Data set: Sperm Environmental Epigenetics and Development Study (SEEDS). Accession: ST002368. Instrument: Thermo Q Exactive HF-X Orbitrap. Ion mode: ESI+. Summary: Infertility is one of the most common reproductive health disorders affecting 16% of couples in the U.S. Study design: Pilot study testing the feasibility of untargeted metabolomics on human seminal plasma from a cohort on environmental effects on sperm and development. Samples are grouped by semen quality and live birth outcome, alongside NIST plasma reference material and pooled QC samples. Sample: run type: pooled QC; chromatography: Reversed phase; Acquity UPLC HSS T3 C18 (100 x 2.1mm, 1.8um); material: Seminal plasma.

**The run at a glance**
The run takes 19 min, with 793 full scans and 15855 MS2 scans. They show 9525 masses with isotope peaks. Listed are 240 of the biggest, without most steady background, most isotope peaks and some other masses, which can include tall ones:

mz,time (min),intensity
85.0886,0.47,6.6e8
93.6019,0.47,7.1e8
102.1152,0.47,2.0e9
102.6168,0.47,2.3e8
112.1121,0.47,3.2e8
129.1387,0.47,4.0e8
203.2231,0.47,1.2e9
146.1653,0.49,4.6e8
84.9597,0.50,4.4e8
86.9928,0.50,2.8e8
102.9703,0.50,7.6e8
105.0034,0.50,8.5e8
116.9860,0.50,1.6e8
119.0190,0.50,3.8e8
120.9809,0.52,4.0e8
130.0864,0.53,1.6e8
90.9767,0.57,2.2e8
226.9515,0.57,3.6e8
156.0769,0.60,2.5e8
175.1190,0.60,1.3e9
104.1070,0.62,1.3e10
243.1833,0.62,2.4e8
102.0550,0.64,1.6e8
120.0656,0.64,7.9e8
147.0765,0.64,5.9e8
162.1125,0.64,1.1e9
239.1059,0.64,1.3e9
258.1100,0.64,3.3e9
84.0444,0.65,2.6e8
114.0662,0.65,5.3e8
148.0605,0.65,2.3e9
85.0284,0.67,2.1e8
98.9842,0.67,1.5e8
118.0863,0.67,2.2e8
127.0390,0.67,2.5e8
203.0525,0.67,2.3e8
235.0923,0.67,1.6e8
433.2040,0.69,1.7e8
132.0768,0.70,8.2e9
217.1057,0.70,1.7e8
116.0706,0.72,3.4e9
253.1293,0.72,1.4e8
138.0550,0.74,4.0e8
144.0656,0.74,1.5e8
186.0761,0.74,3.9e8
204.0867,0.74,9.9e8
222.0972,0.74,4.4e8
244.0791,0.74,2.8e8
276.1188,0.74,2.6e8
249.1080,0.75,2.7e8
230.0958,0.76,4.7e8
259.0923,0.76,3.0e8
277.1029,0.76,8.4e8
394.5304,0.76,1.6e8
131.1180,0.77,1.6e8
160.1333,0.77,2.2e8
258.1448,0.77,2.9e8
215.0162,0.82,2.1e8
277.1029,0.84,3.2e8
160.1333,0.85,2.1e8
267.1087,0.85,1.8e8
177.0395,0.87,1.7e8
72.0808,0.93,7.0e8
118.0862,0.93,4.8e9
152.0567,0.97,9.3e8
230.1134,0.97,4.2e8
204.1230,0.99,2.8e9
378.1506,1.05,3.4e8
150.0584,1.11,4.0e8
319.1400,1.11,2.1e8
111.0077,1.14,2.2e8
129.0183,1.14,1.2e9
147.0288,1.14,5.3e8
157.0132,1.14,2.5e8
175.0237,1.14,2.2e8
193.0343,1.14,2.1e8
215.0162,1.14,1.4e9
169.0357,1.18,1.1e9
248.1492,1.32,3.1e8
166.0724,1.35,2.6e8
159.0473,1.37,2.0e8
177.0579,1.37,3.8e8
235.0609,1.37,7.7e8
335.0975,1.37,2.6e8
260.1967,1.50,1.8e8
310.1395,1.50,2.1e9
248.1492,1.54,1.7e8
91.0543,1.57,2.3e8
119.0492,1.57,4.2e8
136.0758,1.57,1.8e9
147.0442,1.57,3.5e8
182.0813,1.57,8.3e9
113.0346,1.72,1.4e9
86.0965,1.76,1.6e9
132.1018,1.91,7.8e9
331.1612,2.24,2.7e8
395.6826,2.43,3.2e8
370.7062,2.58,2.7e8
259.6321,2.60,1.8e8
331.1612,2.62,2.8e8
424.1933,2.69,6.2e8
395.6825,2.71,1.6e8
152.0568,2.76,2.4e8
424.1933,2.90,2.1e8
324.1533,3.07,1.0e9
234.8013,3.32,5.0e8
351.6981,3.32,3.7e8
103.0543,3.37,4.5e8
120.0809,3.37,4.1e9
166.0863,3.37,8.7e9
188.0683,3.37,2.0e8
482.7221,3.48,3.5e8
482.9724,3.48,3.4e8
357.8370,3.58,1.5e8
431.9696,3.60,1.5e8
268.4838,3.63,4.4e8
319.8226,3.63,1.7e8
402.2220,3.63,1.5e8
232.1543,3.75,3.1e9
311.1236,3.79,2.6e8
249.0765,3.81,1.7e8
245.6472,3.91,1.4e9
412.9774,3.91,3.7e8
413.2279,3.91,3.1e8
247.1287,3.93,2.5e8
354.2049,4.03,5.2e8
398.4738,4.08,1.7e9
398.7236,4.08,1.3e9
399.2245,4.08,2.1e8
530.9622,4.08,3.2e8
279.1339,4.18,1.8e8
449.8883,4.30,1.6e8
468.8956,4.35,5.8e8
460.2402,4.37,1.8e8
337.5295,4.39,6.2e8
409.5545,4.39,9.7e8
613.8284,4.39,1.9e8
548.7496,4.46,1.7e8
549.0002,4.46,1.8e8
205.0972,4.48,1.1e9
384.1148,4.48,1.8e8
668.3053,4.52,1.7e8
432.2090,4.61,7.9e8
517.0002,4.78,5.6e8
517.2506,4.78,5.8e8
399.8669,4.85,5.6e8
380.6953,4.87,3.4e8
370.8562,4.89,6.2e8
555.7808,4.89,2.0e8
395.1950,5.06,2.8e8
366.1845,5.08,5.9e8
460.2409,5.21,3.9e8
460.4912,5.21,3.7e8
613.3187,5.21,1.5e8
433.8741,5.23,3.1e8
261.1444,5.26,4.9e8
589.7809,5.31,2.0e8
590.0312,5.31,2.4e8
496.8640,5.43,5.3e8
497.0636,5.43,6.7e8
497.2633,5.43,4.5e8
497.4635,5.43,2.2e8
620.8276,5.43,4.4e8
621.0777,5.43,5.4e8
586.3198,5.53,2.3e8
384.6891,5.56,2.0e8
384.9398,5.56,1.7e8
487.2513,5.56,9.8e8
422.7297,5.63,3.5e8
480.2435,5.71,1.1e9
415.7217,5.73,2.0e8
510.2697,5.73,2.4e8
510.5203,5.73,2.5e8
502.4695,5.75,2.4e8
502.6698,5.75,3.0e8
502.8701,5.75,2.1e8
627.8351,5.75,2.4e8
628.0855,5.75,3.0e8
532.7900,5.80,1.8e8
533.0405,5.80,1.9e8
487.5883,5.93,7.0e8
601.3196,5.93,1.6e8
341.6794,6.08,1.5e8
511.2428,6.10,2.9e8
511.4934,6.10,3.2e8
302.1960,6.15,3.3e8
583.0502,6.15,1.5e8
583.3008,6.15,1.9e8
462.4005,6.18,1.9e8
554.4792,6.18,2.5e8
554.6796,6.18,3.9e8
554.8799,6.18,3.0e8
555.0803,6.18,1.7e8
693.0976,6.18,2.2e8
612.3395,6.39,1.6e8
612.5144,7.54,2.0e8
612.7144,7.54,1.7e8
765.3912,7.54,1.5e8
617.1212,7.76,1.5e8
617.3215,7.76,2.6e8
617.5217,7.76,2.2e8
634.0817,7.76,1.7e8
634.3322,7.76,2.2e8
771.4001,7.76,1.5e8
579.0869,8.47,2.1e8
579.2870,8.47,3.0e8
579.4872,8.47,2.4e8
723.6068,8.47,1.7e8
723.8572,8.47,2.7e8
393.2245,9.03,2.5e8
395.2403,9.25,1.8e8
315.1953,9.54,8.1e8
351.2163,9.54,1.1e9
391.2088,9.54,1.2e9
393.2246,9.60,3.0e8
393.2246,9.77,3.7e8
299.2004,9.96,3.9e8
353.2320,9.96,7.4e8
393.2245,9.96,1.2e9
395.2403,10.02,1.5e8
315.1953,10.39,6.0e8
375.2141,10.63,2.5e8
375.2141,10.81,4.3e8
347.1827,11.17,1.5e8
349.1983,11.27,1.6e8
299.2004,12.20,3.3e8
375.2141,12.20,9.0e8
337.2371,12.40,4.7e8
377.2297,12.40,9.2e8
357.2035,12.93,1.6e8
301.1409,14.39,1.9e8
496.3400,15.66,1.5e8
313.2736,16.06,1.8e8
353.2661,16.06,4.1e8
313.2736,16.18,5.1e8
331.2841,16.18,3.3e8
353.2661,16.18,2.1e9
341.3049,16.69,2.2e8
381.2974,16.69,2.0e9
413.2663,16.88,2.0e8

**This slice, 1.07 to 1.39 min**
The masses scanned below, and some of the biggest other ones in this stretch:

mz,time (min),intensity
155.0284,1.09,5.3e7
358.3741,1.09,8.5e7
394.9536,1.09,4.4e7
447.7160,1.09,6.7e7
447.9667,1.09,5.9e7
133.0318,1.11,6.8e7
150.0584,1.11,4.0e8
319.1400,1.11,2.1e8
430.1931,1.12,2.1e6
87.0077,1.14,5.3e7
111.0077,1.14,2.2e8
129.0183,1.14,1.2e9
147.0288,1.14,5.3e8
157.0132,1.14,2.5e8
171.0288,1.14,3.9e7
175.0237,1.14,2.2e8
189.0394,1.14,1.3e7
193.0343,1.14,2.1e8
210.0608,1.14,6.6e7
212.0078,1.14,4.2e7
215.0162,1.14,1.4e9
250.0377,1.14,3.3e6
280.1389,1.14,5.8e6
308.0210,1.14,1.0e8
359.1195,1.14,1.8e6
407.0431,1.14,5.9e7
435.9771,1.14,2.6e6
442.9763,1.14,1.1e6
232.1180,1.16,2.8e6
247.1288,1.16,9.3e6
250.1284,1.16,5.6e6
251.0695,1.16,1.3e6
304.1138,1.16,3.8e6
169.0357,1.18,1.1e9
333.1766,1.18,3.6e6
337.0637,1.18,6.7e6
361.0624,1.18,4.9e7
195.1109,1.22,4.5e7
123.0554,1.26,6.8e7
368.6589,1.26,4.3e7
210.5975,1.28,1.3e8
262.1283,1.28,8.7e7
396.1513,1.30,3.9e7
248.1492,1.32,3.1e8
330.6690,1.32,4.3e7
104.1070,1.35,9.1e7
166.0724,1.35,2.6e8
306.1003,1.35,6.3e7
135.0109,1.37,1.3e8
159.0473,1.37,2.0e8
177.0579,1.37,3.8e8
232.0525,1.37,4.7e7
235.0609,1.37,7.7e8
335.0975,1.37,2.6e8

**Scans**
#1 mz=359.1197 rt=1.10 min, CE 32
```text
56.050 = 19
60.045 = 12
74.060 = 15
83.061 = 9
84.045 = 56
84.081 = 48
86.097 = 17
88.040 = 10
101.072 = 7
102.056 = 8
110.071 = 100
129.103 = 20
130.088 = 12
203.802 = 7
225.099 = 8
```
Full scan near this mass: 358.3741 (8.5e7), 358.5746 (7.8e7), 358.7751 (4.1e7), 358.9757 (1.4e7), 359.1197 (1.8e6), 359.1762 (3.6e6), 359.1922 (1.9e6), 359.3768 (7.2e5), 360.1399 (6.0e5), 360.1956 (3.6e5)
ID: Likely formula C13H18N4O8 ([M+H]+, ion C13H19N4O8+). A better scan would help confirm this. Confidence 0.92. The spectrum may be mixed.
Possible structures for C13H18N4O8 [M+H]+ (probability): NC(=O)CC(NC(=O)C(CC(=O)O)NC(=O)C1CCC(=O)N1)C(=O)O (in silico): 0.17; not listed: 0.83
Peak assignments: 225.099 = C9H13N4O3+; 129.103 = C6H13N2O+; 110.071 = C5H8N3+; 102.056 = C4H8NO2+; 101.072 = C4H9N2O+; 88.040 = C3H6NO2+; 86.097 = C5H12N+; 84.081 = C5H10N+; 84.045 = C4H6NO+; 83.061 = C4H7N2+; 74.060 = C3H8NO+; 60.045 = C2H6NO+; 56.050 = C3H6N+

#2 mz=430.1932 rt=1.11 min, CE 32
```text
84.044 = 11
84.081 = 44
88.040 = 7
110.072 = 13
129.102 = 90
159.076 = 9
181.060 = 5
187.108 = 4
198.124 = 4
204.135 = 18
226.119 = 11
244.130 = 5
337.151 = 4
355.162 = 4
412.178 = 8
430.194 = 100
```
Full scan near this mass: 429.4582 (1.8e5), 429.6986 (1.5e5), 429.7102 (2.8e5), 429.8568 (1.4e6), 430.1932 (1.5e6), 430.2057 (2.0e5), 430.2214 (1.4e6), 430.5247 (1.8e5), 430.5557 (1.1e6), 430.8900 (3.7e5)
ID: Likely formula C17H27N5O8 ([M+H]+, ion C17H28N5O8+). Confidence 0.71. The spectrum may be mixed.
Possible structures for C17H29N5O9 [M+H-H2O]+ (probability): NCCCCC(NC(=O)C(CC(=O)O)NC(=O)C(N)CCC(=O)O)C(=O)NCC(=O)O (in silico): 0.15; not listed: 0.85
Peak assignments: 430.194 = C17H28N5O8+ (precursor); 355.162 = C15H23N4O6+ (loss of C2H5NO2); 337.151 = C15H21N4O5+ (loss of C2H7NO3); 244.130 = C10H18N3O4+; 226.119 = C10H16N3O3+; 204.135 = C8H18N3O3+; 198.124 = C9H16N3O2+; 187.108 = C8H15N2O3+; 181.060 = C8H9N2O3+; 159.076 = C6H11N2O3+; 129.102 = C6H13N2O+; 110.072 = C5H8N3+; 88.040 = C3H6NO2+; 84.081 = C5H10N+; 84.044 = C4H6NO+

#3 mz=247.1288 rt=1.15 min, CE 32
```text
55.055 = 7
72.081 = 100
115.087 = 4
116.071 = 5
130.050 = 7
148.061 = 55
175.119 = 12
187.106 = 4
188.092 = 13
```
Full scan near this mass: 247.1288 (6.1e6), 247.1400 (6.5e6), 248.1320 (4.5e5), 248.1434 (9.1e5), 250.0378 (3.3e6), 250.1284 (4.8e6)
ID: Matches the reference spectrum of Val-Glu. Formula C10H18N2O5, ion [M+H]+, structure CC(C)C(N)C(=O)NC(CCC(=O)O)C(=O)O.
Peak assignments: 148.061 = C5H10NO4+ from *NC(CCC(=O)O)C(=O)O; 130.050 = C5H8NO3+; 72.081 = C4H10N+ valine immonium; 55.055 = C4H7+

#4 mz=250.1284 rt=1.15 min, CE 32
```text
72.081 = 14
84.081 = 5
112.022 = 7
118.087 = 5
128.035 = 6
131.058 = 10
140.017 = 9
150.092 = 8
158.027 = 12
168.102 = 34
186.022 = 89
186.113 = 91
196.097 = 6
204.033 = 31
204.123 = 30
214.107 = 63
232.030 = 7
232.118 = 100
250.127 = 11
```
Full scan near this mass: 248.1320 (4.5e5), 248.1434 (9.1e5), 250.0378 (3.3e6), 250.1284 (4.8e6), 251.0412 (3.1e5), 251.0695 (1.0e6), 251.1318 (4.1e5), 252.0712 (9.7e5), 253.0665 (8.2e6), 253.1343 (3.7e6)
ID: Likely formula C10H19NO6 ([M+H]+, ion C10H20NO6+). Confidence 0.94.
Possible structures for C10H19NO6 [M+H]+ (probability): CC(C)C(NCC1(O)OCC(O)C1O)C(=O)O (in silico): 0.14; CC(C)C(NCC(=O)C(O)C(O)CO)C(=O)O: 0.13; O=C(O)CCCCNCC1(O)OCC(O)C1O: 0.04; not listed: 0.69
Peak assignments: 250.127 = C10H20NO6+ (precursor); 232.118 = C10H18NO5+ (loss of H2O); 214.107 = C10H16NO4+ (loss of 2 H2O); 204.123 = C9H18NO4+ (loss of CH2O2); 196.097 = C10H14NO3+ (loss of 3 H2O); 186.113 = C9H16NO3+ (loss of CH2O2 + H2O); 168.102 = C9H14NO2+; 150.092 = C9H12NO+; 128.035 = C5H6NO3+; 118.087 = C5H12NO2+; 84.081 = C5H10N+; 72.081 = C4H10N+

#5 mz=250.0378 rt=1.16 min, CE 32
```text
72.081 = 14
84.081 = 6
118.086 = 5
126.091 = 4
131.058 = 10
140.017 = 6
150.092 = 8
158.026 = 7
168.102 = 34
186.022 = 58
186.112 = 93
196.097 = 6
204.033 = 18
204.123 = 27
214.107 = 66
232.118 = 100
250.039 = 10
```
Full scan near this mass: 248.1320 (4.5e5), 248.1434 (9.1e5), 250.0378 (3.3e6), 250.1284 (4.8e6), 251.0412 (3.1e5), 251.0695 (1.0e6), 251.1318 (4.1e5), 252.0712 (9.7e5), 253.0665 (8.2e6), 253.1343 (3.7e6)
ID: Composition C8H12NO6S+; not identified further. A better scan would help confirm this. Much of the strong signal is not assigned to this ion. The spectrum may be mixed.

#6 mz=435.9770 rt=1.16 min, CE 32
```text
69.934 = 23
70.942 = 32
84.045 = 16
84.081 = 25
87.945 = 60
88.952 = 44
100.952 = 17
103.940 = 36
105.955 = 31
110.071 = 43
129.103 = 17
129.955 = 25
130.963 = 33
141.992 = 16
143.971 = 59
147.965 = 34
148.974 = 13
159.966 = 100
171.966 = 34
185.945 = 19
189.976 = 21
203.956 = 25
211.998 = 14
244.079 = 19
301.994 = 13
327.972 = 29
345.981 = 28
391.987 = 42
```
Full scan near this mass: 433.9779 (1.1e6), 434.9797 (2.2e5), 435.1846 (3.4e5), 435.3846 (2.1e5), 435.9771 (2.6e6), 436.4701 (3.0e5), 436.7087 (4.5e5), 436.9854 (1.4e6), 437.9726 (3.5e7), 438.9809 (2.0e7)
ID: Reads as inorganic or metal-containing ion. Confidence 0.80.

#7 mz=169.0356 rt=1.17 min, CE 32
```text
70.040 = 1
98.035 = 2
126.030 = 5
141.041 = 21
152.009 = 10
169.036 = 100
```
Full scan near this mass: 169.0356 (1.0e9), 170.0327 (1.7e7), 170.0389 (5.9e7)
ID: [M+H]+, C5H4N4O3, O=c1[nH]c(=O)c2[nH]c(=O)[nH]c2[nH]1, Uric acid [level 2].
Peak assignments: 169.036 = C5H5N4O3+ (precursor); 141.041 = C4H5N4O2+ (loss of CO); 126.030 = C4H4N3O2+ (loss of HNCO); 98.035 = C3H4N3O+ (loss of C2HNO2)

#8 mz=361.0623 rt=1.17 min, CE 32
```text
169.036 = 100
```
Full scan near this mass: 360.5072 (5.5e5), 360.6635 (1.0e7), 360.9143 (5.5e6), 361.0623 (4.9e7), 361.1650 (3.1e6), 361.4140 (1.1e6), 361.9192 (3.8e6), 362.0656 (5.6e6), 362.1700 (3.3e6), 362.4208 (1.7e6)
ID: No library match. Formula candidates: C11H13N4O10+ 0.84. If right, neutral C11H12N4O10, [M+H]+.

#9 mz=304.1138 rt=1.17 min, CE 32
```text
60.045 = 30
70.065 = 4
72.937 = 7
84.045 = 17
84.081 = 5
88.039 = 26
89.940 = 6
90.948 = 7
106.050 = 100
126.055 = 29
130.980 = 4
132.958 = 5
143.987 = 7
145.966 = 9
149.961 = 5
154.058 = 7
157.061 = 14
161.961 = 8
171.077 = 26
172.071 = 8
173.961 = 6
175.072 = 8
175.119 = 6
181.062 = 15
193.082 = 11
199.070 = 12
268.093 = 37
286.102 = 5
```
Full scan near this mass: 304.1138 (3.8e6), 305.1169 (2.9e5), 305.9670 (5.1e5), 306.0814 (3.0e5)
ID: Likely formula C11H17N3O7 ([M+H]+, ion C11H18N3O7+). Confidence 0.89.
Possible structures (probability): O=C1CCC(C(=O)NC(CO)C(=O)NC(CO)C(=O)O)N1 as [M+H]+ (in silico): 0.09; Glu-Ser-Ser, NC(CCC(=O)O)C(=O)NC(CO)C(=O)NC(CO)C(=O)O as [M+H-H2O]+: 0.05; not listed: 0.86
Peak assignments: 268.093 = C11H14N3O5+ (loss of 2 H2O); 193.082 = C6H13N2O5+; 181.062 = C8H9N2O3+; 175.072 = C6H11N2O4+; 172.071 = C6H10N3O3+; 171.077 = C7H11N2O3+; 157.061 = C6H9N2O3+; 126.055 = C6H8NO2+; 106.050 = C3H8NO3+; 88.039 = C3H6NO2+; 84.081 = C5H10N+; 84.045 = C4H6NO+; 70.065 = C4H8N+; 60.045 = C2H6NO+

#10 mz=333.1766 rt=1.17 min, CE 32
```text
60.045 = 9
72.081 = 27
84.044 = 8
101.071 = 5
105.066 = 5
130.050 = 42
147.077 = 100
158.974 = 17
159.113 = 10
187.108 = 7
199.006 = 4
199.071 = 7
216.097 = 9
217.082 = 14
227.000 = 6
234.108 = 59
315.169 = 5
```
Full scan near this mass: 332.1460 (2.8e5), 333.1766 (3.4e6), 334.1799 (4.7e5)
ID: Likely formula C13H24N4O6 ([M+H]+, ion C13H25N4O6+). Confidence 1.00.
Possible structures for C13H24N4O6 [M+H]+ (probability): Val-Ser-Gln, CC(C)C(N)C(=O)NC(CO)C(=O)NC(CCC(N)=O)C(=O)O: 0.43; not listed: 0.57
Peak assignments: 234.108 = C8H16N3O5+ (loss of C5H9NO); 217.082 = C8H13N2O5+; 216.097 = C8H14N3O4+; 199.071 = C8H11N2O4+; 187.108 = C8H15N2O3+; 159.113 = C7H15N2O2+; 147.077 = C5H11N2O3+; 130.050 = C5H8NO3+; 105.066 = C3H9N2O2+; 101.071 = C4H9N2O+; 84.044 = C4H6NO+; 72.081 = C4H10N+; 60.045 = C2H6NO+

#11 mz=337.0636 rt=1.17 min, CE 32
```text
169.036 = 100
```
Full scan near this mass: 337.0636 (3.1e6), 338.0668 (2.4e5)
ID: Elutes with scan 7, and the two masses fit one molecule, C5H4N4O3, as [M+H]+ there and [2M+H]+ here. That would make the ion C10H9N8O6+.
Peak assignments: 169.036 = C5H5N4O3+

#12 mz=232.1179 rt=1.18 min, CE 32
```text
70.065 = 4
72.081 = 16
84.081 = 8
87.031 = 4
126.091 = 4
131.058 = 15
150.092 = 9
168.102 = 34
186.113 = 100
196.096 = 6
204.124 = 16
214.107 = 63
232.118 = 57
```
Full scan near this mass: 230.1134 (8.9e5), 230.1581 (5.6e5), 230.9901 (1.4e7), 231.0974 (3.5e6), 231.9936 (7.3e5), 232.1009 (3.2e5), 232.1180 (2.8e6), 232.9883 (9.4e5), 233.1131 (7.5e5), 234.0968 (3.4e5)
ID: Comes out with scan 4, and together they fit one molecule, C10H19NO6, as [M+H]+ there and [M+H-H2O]+ here. That would make the ion C10H18NO5+.
Peak assignments: 232.118 = C10H18NO5+ (precursor); 214.107 = C10H16NO4+ (loss of H2O); 204.124 = C9H18NO4+ (loss of CO); 196.096 = C10H14NO3+ (loss of 2 H2O); 186.113 = C9H16NO3+ (loss of CH2O2); 168.102 = C9H14NO2+ (loss of CH2O2 + H2O); 150.092 = C9H12NO+; 126.091 = C7H12NO+; 84.081 = C5H10N+; 72.081 = C4H10N+; 70.065 = C4H8N+

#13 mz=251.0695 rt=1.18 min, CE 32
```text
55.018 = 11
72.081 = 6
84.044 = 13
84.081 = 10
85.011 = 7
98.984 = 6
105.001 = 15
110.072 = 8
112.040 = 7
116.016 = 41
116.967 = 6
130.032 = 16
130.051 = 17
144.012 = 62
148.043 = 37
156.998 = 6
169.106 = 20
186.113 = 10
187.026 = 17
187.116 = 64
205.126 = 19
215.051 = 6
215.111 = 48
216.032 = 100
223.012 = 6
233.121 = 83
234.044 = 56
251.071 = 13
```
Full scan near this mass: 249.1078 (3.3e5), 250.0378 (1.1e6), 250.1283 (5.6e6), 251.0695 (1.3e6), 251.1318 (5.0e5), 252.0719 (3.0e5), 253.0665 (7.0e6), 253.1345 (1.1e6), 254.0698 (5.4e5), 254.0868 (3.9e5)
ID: Likely formula C8H14N2O5S ([M+H]+, ion C8H15N2O5S+). Confidence 0.90. Class: Carboxylic acids and derivatives.
Peak assignments: 251.071 = C8H15N2O5S+ (precursor); 234.044 = C8H12NO5S+ (loss of NH3); 216.032 = C8H10NO4S+ (loss of H2O + NH3); 148.043 = C5H10NO2S+; 144.012 = C5H6NO2S+; 130.051 = C5H8NO3+; 130.032 = C5H8NOS+; 116.016 = C4H6NOS+; 112.040 = C5H6NO2+; 105.001 = C3H5O2S+; 85.011 = C4H5S+; 84.081 = C5H10N+; 84.044 = C4H6NO+; 72.081 = C4H10N+; 55.018 = C3H3O+

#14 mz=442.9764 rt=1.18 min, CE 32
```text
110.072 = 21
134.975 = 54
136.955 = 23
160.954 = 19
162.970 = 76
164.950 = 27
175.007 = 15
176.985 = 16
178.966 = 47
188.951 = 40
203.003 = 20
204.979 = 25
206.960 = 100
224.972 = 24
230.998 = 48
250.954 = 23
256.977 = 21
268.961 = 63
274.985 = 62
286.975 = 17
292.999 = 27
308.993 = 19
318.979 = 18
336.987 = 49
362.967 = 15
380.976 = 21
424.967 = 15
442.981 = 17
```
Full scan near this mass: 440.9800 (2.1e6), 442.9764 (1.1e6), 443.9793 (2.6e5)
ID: Reads as inorganic or metal-containing ion. Confidence 0.80.

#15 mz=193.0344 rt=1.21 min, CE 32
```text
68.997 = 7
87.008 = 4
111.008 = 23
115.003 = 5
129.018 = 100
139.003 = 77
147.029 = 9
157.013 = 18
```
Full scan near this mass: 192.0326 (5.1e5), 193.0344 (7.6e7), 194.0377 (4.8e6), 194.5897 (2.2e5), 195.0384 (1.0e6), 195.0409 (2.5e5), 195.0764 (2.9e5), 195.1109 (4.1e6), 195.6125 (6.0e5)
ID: Level 2: Citric acid | C6H8O7 | [M+H]+ | O=C(O)CC(O)(CC(=O)O)C(=O)O.
Peak assignments: 157.013 = C6H5O5+ (loss of 2 H2O); 147.029 = C5H7O5+ (loss of CH2O2); 129.018 = C5H5O4+ (loss of CH2O2 + H2O); 115.003 = C4H3O4+ (loss of C2H6O3); 111.008 = C5H3O3+; 87.008 = C3H3O3+; 68.997 = C3HO2+

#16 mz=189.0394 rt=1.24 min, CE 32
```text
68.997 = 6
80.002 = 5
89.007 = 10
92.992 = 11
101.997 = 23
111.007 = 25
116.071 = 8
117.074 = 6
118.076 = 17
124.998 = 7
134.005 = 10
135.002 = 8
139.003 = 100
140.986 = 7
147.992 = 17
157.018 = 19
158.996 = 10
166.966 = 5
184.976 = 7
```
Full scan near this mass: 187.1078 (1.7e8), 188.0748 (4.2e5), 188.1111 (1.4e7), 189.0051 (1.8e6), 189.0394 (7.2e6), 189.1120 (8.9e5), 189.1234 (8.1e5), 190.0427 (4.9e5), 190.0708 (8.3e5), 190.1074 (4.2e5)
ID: Likely formula C7H8O6 ([M+H]+, ion C7H9O6+). Confidence 0.82.
Peak assignments: 111.007 = C5H3O3+ (loss of C2H6O3); 68.997 = C3HO2+

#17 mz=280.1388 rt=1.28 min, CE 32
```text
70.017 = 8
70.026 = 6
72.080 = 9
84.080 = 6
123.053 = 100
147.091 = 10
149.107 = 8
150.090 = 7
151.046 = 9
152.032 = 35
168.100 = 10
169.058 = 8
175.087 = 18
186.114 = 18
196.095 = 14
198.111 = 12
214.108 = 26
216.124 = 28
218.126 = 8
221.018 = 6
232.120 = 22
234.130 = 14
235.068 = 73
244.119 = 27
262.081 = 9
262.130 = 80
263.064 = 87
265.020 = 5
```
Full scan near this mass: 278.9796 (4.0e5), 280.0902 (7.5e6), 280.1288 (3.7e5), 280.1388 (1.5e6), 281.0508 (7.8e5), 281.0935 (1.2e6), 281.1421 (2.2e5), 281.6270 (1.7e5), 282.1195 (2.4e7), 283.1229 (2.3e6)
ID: Likely formula C11H21NO7 ([M+H]+, ion C11H22NO7+). The spectrum may be mixed.

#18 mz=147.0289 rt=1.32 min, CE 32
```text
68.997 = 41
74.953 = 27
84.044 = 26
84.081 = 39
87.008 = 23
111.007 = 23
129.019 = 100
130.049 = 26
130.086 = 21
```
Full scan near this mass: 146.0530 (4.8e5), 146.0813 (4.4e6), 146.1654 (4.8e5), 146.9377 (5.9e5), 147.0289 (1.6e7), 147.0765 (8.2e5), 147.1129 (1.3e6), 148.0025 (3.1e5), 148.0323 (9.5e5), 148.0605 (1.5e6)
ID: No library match. No formula scored well. Precursor loses H2O to 129.019, 2 H2O to 111.007, C2H4O2 to 87.008. Fragments with one fitting formula: 129.019 C5H5O4+, 87.008 C3H3O3+, 84.044 C4H6NO+. Commonly read as 84.044 (glutamate or glutamine fragment), though other structures fit.

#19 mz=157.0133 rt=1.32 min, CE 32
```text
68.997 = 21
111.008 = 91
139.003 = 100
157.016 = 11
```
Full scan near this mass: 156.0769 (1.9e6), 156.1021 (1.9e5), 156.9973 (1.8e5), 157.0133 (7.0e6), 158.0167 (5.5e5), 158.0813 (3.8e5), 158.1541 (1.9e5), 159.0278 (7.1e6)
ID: Appears at about the same time as scan 15, and together they fit one molecule, C6H8O7, as [M+H]+ there and [M+H-2H2O]+ here. So this ion is probably C6H5O5+.
Peak assignments: 111.008 = C5H3O3+ (loss of CH2O2); 68.997 = C3HO2+ (loss of C3H4O3)

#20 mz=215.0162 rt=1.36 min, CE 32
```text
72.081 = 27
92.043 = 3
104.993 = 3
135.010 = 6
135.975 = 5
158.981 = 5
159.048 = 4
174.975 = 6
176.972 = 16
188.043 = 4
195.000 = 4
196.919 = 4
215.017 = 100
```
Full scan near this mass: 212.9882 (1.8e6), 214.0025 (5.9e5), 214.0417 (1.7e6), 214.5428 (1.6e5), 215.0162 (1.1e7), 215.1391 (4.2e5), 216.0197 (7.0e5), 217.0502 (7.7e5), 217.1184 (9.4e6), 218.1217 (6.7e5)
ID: Comes out with scan 15, and together they fit one molecule, C6H8O7, as [M+H]+ there and [M+Na]+ here. The ion is then C6H8NaO7+.

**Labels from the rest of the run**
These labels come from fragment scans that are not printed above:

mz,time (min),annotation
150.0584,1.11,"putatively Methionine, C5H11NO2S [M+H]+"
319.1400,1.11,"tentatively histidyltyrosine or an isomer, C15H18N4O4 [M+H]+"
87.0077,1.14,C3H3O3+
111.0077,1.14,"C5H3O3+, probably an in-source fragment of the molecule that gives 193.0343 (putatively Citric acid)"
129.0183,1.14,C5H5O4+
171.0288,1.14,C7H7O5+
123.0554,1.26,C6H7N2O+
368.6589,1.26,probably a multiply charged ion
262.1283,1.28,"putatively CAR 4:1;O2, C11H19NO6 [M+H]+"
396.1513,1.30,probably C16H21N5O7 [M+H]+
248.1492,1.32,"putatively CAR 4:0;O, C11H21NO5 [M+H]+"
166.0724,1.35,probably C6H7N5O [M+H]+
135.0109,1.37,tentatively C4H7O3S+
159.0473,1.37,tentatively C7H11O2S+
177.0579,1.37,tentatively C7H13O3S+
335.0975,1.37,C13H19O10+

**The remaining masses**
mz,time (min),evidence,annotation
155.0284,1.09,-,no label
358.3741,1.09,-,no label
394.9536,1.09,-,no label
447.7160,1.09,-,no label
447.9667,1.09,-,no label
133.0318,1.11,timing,probably [M+H-NH3]+ of the molecule that gives 150.0584 (putatively Methionine)
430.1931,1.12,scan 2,probably C17H27N5O8 [M+H]+ (the spectrum may be mixed)
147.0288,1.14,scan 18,no label
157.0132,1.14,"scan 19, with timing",probably [M+H-2H2O]+ of the molecule that gives 193.0343 (putatively Citric acid)
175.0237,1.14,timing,probably [M+H-H2O]+ of the molecule that gives 193.0343 (putatively Citric acid)
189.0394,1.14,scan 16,probably C7H8O6 [M+H]+
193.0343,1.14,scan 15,"putatively Citric acid, C6H8O7 [M+H]+"
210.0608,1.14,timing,probably [M+NH4]+ of the molecule that gives 193.0343 (putatively Citric acid)
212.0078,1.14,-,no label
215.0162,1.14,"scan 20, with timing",probably [M+Na]+ of the molecule that gives 193.0343 (putatively Citric acid)
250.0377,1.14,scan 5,probably C8H12NO6S+ (the spectrum may be mixed)
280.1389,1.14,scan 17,probably C11H21NO7 [M+H]+ (the spectrum may be mixed)
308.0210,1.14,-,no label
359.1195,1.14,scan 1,probably C13H18N4O8 [M+H]+ (the spectrum may be mixed)
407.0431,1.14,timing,probably [2M+Na]+ of the molecule that gives 193.0343 (putatively Citric acid)
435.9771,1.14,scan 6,probably an inorganic or metal-containing ion
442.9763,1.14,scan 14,probably an inorganic or metal-containing ion
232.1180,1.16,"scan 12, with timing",probably [M+H-H2O]+ of the molecule that gives 250.1284 (C10H19NO6)
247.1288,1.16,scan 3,"putatively Val-Glu, C10H18N2O5 [M+H]+"
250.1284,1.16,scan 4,probably C10H19NO6 [M+H]+
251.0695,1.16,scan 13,probably C8H14N2O5S [M+H]+
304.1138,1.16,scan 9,probably C11H17N3O7 [M+H]+
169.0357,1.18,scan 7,"putatively Uric acid, C5H4N4O3 [M+H]+"
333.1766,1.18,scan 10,probably C13H24N4O6 [M+H]+
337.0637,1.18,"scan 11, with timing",probably [2M+H]+ of the molecule that gives 169.0357 (putatively Uric acid)
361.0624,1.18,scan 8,no label
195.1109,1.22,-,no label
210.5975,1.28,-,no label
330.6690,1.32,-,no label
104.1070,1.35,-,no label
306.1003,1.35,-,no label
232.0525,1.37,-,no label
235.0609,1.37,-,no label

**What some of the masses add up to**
- At 1.11 min, 2 masses probably come from one molecule, putatively Methionine (C5H11NO2S): 150.0584 [M+H]+ and 133.0318 [M+H-NH3]+.
- At 1.14 min, 7 masses probably come from one molecule, putatively Citric acid (C6H8O7): 193.0343 [M+H]+, 215.0162 [M+Na]+, 210.0608 [M+NH4]+, 175.0237 [M+H-H2O]+, 157.0132 [M+H-2H2O]+, 407.0431 [2M+Na]+ and 111.0077 fragment.
- At 1.16 min, 2 masses probably come from one molecule, C10H19NO6: 250.1284 [M+H]+ and 232.1180 [M+H-H2O]+.
- At 1.18 min, 2 masses probably come from one molecule, putatively Uric acid (C5H4N4O3): 169.0357 [M+H]+ and 337.0637 [2M+H]+.